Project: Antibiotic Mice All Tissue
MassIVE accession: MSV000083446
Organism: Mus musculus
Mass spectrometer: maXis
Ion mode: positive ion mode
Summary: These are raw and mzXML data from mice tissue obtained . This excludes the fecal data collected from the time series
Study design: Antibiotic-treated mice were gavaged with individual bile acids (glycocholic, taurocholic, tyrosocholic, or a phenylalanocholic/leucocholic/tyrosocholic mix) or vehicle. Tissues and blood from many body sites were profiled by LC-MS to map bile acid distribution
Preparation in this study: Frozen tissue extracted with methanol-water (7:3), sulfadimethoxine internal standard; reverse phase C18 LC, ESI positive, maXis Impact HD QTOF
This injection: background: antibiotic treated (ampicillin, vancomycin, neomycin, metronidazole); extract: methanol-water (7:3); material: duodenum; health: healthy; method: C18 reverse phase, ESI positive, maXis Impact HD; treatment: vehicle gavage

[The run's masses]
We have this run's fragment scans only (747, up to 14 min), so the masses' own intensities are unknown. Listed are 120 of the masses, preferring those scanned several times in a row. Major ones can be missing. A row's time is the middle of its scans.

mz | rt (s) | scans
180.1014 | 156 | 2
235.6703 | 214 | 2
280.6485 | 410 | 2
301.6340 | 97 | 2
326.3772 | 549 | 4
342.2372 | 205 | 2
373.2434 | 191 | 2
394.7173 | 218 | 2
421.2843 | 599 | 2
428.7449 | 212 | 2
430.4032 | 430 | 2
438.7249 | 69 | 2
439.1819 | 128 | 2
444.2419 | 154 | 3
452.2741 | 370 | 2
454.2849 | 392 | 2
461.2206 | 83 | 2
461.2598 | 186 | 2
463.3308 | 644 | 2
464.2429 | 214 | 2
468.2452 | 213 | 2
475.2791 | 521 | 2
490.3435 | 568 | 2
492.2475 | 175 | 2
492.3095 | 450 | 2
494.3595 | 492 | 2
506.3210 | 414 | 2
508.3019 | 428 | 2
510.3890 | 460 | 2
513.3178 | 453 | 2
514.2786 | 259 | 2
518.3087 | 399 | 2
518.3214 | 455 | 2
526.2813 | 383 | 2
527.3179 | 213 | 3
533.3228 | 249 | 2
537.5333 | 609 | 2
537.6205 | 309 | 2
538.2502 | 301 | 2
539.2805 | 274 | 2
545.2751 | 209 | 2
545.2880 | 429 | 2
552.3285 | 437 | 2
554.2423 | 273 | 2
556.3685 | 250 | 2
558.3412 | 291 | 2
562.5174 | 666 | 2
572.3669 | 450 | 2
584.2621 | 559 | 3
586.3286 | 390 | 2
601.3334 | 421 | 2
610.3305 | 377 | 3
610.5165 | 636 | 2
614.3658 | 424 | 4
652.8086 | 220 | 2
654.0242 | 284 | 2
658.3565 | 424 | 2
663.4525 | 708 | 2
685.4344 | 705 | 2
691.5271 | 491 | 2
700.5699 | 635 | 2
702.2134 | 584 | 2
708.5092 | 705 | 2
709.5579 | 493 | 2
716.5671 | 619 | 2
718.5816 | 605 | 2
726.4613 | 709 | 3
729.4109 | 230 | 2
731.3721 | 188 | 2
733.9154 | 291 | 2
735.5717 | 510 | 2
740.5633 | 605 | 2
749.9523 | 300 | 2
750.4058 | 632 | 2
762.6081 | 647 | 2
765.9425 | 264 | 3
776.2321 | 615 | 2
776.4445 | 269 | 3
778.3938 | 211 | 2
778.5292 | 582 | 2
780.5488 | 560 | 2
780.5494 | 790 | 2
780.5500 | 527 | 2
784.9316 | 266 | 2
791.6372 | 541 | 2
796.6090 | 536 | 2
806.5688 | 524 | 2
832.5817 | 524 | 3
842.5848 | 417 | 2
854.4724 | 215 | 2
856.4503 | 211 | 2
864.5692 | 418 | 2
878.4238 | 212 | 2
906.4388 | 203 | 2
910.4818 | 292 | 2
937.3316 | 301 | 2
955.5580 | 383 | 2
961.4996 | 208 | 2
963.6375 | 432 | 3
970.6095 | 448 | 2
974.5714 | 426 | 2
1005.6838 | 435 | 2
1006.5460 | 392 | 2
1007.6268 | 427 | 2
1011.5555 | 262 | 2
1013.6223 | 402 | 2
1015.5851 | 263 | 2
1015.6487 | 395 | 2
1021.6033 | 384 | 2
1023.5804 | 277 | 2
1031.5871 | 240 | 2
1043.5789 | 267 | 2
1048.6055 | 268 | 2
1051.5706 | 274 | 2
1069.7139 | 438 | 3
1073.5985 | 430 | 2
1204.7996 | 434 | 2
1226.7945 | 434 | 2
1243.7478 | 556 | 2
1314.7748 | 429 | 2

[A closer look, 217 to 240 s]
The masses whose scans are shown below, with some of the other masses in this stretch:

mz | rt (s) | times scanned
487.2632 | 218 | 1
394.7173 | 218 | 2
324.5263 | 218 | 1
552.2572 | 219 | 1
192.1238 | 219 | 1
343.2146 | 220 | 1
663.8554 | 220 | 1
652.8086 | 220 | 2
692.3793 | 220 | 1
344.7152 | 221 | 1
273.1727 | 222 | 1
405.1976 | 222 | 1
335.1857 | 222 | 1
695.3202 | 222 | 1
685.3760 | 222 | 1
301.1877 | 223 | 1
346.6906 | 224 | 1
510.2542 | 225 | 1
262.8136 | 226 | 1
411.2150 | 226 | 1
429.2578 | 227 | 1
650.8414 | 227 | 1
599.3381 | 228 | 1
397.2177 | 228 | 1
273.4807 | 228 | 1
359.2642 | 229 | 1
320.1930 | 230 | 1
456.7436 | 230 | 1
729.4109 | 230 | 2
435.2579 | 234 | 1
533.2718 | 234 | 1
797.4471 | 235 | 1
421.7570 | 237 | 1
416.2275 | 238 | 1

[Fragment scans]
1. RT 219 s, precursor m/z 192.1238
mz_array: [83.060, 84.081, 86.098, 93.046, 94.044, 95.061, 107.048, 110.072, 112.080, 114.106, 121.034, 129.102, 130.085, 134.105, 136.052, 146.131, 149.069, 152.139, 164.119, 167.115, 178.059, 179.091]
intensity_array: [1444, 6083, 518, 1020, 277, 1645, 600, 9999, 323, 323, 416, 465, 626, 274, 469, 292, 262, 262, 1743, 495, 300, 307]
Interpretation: Low-mass fragments fit 95.061 C5H7N2+, 86.098 C5H12N+, 84.081 C5H10N+. Often a marker: 84.081 (lysine or pipecolate immonium); isomers are possible. Candidate ion formulas, none certain: C9H14N5+ 0.49.

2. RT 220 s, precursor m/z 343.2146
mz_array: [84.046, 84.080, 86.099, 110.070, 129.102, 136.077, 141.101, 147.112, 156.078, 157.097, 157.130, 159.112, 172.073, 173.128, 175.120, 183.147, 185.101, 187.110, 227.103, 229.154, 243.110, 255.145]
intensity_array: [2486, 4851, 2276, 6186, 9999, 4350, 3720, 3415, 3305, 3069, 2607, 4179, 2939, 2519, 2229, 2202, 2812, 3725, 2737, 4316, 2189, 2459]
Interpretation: Low-mass fragments fit 84.080 C5H10N+. Often a marker: 84.080 (lysine or pipecolate immonium); isomers are possible.

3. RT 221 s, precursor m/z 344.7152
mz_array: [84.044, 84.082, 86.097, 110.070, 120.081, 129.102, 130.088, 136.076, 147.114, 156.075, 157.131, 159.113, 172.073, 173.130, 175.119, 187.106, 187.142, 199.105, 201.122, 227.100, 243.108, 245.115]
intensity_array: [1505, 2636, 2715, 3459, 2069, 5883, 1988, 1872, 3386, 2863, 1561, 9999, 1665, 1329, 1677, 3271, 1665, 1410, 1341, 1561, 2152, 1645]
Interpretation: Low-mass fragments fit 120.081 C8H10N+, 86.097 C5H12N+, 84.082 C5H10N+, 84.044 C4H6NO+. Often a marker: 120.081 (phenylalanine immonium), 86.097 (leucine or isoleucine immonium), 84.082 (lysine or pipecolate immonium); isomers are possible.

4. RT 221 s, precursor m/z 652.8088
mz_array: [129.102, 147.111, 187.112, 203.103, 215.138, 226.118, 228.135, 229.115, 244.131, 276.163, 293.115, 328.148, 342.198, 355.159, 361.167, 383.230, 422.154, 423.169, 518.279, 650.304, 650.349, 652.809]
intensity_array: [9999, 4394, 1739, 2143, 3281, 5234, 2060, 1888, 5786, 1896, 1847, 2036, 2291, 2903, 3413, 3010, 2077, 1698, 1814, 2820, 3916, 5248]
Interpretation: Unassigned.

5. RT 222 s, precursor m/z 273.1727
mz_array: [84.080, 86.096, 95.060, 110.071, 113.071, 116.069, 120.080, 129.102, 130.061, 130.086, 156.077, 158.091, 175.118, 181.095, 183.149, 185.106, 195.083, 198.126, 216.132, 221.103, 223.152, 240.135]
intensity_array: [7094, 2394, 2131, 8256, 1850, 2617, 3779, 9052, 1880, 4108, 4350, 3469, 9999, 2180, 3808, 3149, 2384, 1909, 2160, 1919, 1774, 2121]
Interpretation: Low-mass fragments fit 113.071 C5H9N2O+, 95.060 C5H7N2+, 86.096 C5H12N+, 84.080 C5H10N+. Often a marker: 86.096 (leucine or isoleucine immonium), 84.080 (lysine or pipecolate immonium); isomers are possible.

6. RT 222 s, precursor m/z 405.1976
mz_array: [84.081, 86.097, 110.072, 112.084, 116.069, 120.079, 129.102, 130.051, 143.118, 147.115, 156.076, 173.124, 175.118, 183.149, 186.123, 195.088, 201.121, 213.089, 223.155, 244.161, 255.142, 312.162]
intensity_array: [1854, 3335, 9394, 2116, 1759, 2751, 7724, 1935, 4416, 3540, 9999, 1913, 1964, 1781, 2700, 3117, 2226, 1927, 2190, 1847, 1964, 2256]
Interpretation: Low-mass fragments fit 86.097 C5H12N+, 84.081 C5H10N+. Often a marker: 86.097 (leucine or isoleucine immonium), 84.081 (lysine or pipecolate immonium); isomers are possible.

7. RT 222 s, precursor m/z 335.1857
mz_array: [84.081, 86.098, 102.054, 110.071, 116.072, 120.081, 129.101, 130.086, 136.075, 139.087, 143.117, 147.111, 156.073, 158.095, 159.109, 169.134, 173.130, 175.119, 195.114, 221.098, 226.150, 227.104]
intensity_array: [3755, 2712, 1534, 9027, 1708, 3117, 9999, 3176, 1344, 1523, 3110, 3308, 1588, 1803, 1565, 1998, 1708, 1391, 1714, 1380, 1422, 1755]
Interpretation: Low-mass fragments fit 169.134 C9H17N2O+, 147.111 C6H15N2O2+, 120.081 C8H10N+, 102.054 C4H8NO2+, 84.081 C5H10N+. Often a marker: 120.081 (phenylalanine immonium), 84.081 (lysine or pipecolate immonium); isomers are possible.

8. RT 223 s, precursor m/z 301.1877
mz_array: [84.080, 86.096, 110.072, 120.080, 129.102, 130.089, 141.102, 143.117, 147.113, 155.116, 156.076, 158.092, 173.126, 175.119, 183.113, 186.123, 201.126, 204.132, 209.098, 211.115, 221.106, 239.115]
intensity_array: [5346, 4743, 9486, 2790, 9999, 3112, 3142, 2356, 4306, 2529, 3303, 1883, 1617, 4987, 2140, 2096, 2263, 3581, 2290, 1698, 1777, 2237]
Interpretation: Low-mass fragments fit 86.096 C5H12N+, 84.080 C5H10N+. Often a marker: 86.096 (leucine or isoleucine immonium), 84.080 (lysine or pipecolate immonium); isomers are possible.

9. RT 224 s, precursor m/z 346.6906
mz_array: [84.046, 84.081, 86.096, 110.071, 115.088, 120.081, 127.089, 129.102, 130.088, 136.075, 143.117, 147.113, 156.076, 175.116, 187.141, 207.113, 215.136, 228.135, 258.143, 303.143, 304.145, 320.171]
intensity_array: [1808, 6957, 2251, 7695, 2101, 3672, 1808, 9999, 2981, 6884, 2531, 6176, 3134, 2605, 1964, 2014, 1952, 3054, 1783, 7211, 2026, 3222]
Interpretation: Low-mass fragments fit 120.081 C8H10N+, 115.088 C5H11N2O+, 86.096 C5H12N+, 84.081 C5H10N+. Often a marker: 120.081 (phenylalanine immonium), 86.096 (leucine or isoleucine immonium), 84.081 (lysine or pipecolate immonium); isomers are possible.

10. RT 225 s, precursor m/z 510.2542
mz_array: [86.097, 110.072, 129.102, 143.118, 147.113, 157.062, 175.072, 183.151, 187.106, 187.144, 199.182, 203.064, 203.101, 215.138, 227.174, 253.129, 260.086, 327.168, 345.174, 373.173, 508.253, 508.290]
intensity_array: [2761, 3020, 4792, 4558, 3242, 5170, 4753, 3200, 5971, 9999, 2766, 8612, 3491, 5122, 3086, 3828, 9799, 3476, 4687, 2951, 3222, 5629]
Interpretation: Best ion formula, uncertain: C26H37N3NaO6+. Another ion of the same compound would help confirm this.
Peak formulas, by exact mass:
  253.129 C14H18N2NaO+
  157.062 C9H10NaO+
  143.118 C7H15N2O+
  129.102 C6H13N2O+
  86.097 C5H12N+

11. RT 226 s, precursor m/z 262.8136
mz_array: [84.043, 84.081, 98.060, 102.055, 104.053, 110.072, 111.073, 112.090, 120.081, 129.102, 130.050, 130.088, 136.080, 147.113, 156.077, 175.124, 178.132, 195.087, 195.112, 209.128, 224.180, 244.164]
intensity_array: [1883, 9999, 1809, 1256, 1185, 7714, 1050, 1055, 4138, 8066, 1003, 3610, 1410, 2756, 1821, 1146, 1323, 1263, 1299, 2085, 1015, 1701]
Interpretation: Unassigned.

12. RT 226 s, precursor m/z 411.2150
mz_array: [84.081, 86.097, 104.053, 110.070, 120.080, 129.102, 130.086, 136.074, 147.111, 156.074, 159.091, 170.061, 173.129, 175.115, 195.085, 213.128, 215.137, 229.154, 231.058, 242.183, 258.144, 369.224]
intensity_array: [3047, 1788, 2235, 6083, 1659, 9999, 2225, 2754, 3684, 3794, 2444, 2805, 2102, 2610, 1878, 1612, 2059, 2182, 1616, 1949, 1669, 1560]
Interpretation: Low-mass fragments fit 147.111 C6H15N2O2+, 86.097 C5H12N+, 84.081 C5H10N+. Often a marker: 86.097 (leucine or isoleucine immonium), 84.081 (lysine or pipecolate immonium); isomers are possible.

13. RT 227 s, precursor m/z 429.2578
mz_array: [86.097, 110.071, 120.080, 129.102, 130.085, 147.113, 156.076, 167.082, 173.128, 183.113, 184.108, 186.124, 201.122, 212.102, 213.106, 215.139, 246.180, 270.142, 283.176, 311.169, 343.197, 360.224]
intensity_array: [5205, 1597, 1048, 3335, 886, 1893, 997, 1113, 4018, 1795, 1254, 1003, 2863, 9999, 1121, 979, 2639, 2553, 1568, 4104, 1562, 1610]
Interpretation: Low-mass fragments fit 120.080 C8H10N+, 86.097 C5H12N+. Often a marker: 86.097 (leucine or isoleucine immonium); isomers are possible. Candidate ion formulas, none certain: C21H37N2O7+ 0.17.

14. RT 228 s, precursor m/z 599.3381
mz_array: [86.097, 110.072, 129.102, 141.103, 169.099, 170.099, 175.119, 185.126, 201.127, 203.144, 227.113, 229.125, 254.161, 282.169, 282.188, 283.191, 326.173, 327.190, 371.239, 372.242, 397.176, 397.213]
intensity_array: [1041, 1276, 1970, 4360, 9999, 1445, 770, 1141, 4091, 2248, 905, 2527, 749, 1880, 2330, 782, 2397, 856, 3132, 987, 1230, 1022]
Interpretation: C27H47N6O9+; most likely C27H46N6O9 as [M+H]+. No structure assigned. Class: Polypeptides. A better scan would help confirm this.
Peak formulas, by exact mass:
  326.173 C20H24NO3+
  203.144 C14H19O+
  201.127 C14H17O+
  175.119 C6H15N4O2+
  141.103 C7H13N2O+
  129.102 C6H13N2O+
  110.072 C5H8N3+
  86.097 C5H12N+

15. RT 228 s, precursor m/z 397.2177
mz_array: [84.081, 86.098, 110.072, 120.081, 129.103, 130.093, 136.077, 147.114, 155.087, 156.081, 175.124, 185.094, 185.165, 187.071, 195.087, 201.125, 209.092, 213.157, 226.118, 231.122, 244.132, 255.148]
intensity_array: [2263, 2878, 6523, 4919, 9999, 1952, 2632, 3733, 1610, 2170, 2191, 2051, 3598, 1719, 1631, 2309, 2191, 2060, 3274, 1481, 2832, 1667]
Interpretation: Low-mass fragments fit 156.081 C11H10N+, 120.081 C8H10N+, 84.081 C5H10N+. Often a marker: 120.081 (phenylalanine immonium), 84.081 (lysine or pipecolate immonium); isomers are possible.

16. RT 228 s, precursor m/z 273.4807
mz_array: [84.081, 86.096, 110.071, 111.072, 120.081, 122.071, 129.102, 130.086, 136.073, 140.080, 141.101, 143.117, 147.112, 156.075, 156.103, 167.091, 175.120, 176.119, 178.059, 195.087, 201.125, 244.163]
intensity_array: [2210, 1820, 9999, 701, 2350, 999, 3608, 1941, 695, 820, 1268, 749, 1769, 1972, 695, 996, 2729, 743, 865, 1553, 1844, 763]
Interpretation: Unknown.

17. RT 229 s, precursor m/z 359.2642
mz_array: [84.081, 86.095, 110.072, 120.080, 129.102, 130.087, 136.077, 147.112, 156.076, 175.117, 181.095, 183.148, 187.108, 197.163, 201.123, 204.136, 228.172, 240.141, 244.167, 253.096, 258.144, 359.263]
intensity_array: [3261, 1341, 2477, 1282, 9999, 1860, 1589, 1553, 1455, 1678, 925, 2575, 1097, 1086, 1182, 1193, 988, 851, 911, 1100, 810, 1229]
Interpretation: Best ion formula, uncertain: C17H35N4O4+.
Peak formulas, by exact mass:
  359.263 C17H35N4O4+ precursor
  258.144 C11H20N3O4+ loss of C6H15N
  201.123 C9H17N2O3+ loss of C8H18N2O
  197.163 C11H21N2O+ loss of C6H14N2O3
  187.108 C8H15N2O3+ loss of C9H20N2O
  183.148 C10H19N2O+ loss of C7H16N2O3
  175.117 C6H15N4O2+ loss of C11H20O2
  156.076 C6H10N3O2+
  147.112 C6H15N2O2+
  136.077 C8H10NO+
  130.087 C6H12NO2+
  129.102 C6H13N2O+
  120.080 C8H10N+
  110.072 C5H8N3+
  86.095 C5H12N+
  84.081 C5H10N+
Structure candidates for C17H34N4O4 [M+H]+, most likely first:
  Lys-Val-Leu, CC(C)CC(NC(=O)C(NC(=O)C(N)CCCCN)C(C)C)C(=O)O 0.15
  Val-Lys-Ile, CCC(C)C(NC(=O)C(CCCCN)NC(=O)C(N)C(C)C)C(=O)O 0.07
  valylisoleucyllysine, CCC(C)C(NC(=O)C(N)C(C)C)C(=O)NC(CCCCN)C(=O)O 0.05
  Ile-Lys-Val, CCC(C)C(N)C(=O)NC(CCCCN)C(=O)NC(C(=O)O)C(C)C 0.05
  other 0.68

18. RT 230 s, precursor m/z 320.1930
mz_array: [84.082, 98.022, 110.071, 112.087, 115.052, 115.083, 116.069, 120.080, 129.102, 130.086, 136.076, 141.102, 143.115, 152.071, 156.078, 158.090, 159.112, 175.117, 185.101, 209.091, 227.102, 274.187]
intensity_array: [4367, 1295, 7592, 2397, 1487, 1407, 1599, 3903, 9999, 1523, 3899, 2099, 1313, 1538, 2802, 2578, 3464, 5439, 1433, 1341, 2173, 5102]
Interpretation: Mass differences fit CH2O2 to 274.187. Low-mass fragments fit 152.071 C8H10NO2+, 120.080 C8H10N+, 116.069 C5H10NO2+, 84.082 C5H10N+. Often a marker: 120.080 (phenylalanine immonium), 84.082 (lysine or pipecolate immonium); isomers are possible.

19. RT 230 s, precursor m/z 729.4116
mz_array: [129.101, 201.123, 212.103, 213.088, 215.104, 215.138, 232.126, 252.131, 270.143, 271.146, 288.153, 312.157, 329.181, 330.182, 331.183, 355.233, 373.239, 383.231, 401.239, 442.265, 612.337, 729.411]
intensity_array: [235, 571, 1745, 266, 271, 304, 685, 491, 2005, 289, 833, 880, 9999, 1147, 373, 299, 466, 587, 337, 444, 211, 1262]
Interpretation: C32H57N8O11+; most likely C32H56N8O11 as [M+H]+. No structure assigned.
Peak formulas, by exact mass:
  729.411 C32H57N8O11+ precursor
  252.131 C7H18N5O5+
  212.103 C9H14N3O3+
  201.123 C9H17N2O3+

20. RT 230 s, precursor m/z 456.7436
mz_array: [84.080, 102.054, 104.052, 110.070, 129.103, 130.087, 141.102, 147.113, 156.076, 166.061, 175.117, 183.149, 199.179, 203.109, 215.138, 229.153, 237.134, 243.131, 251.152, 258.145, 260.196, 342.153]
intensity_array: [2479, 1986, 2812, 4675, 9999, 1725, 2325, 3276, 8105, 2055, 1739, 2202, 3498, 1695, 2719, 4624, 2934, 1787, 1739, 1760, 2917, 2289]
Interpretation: Low-mass fragments fit 130.087 C6H12NO2+, 102.054 C4H8NO2+, 84.080 C5H10N+. Often a marker: 84.080 (lysine or pipecolate immonium); isomers are possible.

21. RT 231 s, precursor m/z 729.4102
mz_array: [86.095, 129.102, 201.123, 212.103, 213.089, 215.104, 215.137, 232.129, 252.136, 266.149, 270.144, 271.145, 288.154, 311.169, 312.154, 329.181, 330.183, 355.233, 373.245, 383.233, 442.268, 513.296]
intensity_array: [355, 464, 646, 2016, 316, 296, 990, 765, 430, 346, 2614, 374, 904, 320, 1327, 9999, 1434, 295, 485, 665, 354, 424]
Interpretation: C32H57N8O11+; most likely C32H56N8O11 as [M+H]+. No structure assigned.
Peak formulas, by exact mass:
  212.103 C9H14N3O3+
  201.123 C9H17N2O3+
  129.102 C6H13N2O+

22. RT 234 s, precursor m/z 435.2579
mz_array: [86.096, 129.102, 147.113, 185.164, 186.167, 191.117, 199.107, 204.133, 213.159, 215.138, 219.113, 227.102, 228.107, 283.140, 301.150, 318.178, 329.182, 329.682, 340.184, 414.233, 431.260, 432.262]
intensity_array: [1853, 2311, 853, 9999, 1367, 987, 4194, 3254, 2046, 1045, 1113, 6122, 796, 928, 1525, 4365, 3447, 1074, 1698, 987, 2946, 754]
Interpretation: Low-mass fragments fit 86.096 C5H12N+. Often a marker: 86.096 (leucine or isoleucine immonium); isomers are possible.

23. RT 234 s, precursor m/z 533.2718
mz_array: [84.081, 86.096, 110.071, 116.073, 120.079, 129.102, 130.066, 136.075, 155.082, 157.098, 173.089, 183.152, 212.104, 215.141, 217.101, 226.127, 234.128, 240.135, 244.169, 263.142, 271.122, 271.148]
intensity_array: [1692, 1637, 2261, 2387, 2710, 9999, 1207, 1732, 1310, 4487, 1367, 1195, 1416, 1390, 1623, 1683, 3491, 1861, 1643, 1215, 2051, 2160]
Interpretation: Low-mass fragments fit 86.096 C5H12N+, 84.081 C5H10N+. Often a marker: 86.096 (leucine or isoleucine immonium), 84.081 (lysine or pipecolate immonium); isomers are possible.

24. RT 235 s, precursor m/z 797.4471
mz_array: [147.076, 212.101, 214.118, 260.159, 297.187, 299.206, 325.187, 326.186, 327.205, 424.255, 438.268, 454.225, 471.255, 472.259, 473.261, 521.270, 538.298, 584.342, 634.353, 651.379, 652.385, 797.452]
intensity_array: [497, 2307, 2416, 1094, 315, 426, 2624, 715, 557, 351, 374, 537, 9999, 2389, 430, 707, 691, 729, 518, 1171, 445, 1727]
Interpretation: C35H61N10O11+; most likely C35H60N10O11 as [M+H]+. No structure assigned.
Peak formulas, by exact mass:
  797.452 C35H61N10O11+ precursor
  214.118 C9H16N3O3+
  147.076 C5H11N2O3+

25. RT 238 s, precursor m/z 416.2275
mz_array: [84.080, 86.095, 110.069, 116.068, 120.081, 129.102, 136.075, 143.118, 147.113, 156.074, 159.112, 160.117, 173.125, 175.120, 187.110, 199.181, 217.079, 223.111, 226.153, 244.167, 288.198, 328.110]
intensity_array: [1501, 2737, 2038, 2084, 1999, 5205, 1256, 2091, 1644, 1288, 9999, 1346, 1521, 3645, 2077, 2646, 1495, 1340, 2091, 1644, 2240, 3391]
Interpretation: Low-mass fragments fit 120.081 C8H10N+, 86.095 C5H12N+, 84.080 C5H10N+. Often a marker: 120.081 (phenylalanine immonium), 86.095 (leucine or isoleucine immonium), 84.080 (lysine or pipecolate immonium); isomers are possible.

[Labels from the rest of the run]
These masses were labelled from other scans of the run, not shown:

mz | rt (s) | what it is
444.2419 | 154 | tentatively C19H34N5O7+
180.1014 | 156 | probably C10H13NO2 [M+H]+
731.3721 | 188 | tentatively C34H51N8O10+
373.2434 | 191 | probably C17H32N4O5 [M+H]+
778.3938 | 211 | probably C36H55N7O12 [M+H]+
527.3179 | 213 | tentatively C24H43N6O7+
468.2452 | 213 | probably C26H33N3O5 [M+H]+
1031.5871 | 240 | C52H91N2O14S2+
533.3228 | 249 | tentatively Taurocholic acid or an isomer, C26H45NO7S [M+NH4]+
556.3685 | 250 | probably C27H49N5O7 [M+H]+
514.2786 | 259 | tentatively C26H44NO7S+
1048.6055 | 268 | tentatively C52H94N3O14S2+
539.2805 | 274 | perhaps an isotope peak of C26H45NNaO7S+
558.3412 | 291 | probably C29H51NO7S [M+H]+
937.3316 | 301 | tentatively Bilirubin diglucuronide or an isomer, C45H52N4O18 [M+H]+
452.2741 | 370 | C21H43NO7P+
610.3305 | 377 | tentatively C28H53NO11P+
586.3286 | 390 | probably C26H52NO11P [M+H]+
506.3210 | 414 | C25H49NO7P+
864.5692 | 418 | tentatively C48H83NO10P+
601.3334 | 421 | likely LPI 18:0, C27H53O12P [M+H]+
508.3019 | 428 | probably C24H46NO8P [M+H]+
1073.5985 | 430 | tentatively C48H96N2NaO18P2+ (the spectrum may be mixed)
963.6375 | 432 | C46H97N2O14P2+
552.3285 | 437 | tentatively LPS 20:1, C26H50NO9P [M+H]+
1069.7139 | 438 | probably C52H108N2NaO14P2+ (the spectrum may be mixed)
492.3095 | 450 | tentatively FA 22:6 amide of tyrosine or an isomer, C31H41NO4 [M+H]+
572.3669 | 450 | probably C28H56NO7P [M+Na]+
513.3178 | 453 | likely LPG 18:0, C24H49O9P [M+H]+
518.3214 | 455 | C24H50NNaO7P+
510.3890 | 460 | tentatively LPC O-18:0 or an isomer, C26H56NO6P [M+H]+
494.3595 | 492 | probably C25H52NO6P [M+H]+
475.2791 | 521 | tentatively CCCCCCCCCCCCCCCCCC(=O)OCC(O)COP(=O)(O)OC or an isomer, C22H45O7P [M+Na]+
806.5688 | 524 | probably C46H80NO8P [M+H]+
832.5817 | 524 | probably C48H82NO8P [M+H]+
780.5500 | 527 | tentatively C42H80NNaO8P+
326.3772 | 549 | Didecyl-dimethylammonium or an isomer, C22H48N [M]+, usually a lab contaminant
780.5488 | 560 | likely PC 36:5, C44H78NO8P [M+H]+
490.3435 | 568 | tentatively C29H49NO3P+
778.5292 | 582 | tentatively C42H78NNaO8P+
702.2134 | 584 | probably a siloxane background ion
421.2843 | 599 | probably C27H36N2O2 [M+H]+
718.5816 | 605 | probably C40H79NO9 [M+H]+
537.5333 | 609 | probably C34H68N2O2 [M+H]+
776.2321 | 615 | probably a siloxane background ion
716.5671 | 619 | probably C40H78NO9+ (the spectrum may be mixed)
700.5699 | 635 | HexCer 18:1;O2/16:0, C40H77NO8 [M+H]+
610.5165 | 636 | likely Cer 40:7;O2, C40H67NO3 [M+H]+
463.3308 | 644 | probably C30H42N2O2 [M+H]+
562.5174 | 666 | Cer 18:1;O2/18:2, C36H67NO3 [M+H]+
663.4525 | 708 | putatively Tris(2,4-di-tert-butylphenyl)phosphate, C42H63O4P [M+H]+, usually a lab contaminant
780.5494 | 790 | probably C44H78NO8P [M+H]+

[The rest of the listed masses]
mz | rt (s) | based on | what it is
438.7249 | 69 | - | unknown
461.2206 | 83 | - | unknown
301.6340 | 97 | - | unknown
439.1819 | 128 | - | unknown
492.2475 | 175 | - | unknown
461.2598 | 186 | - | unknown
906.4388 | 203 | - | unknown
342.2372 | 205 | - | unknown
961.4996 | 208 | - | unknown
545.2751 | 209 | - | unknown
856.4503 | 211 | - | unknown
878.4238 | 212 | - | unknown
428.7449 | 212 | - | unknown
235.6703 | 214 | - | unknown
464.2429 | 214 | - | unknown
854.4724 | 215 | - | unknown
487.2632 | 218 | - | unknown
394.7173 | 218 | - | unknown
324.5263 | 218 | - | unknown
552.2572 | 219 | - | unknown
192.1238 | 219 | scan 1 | unknown
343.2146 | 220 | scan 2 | unknown
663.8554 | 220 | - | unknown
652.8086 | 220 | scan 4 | unknown
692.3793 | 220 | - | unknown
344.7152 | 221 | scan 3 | unknown
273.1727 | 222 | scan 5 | unknown
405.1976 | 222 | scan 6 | unknown
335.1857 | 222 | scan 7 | unknown
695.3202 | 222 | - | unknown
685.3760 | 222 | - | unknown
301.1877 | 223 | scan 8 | unknown
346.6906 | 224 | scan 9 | unknown
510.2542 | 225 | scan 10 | tentatively C26H37N3NaO6+
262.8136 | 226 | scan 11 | unknown
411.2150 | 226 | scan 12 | unknown
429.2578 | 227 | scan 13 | unknown
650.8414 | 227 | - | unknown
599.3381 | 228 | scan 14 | probably C27H46N6O9 [M+H]+
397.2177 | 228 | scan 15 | unknown
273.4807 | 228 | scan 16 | unknown
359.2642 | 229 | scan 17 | tentatively C17H35N4O4+
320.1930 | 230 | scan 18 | unknown
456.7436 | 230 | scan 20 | unknown
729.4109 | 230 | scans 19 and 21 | probably C32H56N8O11 [M+H]+
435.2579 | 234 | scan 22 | unknown
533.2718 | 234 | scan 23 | unknown
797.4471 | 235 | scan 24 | probably C35H60N10O11 [M+H]+
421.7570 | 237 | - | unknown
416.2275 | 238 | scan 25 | unknown
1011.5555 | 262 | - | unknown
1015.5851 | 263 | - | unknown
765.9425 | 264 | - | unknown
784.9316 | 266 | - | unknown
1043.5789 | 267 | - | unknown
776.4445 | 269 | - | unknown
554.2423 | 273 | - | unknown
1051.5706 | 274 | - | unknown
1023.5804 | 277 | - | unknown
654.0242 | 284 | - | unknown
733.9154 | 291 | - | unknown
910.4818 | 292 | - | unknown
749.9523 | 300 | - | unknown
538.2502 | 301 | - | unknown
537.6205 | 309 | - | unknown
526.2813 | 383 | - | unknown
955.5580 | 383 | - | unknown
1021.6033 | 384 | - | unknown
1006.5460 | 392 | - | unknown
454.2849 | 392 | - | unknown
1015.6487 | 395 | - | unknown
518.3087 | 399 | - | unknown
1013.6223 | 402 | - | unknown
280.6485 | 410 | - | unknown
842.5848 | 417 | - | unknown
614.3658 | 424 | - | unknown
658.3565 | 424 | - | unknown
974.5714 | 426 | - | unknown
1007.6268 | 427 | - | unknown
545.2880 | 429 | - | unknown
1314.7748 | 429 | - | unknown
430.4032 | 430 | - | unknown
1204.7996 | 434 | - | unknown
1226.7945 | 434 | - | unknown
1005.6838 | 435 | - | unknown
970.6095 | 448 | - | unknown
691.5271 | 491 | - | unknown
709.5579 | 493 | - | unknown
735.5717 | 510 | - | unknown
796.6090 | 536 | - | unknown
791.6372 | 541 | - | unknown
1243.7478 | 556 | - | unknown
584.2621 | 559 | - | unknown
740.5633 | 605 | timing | probably [M+Na]+ of the molecule that gives 718.5816 (C40H79NO9)
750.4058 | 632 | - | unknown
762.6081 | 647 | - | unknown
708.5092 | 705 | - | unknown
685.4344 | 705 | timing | probably [M+Na]+ of the molecule that gives 663.4525 (putatively Tris(2,4-di-tert-butylphenyl)phosphate), usually a lab contaminant
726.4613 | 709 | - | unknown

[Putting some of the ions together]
- At 605 s, 2 masses probably come from one molecule, C40H79NO9: 718.5816 [M+H]+ and 740.5633 [M+Na]+.
- At 708 s, 2 masses probably come from one molecule, putatively Tris(2,4-di-tert-butylphenyl)phosphate (C42H63O4P), usually a lab contaminant: 663.4525 [M+H]+ and 685.4344 [M+Na]+.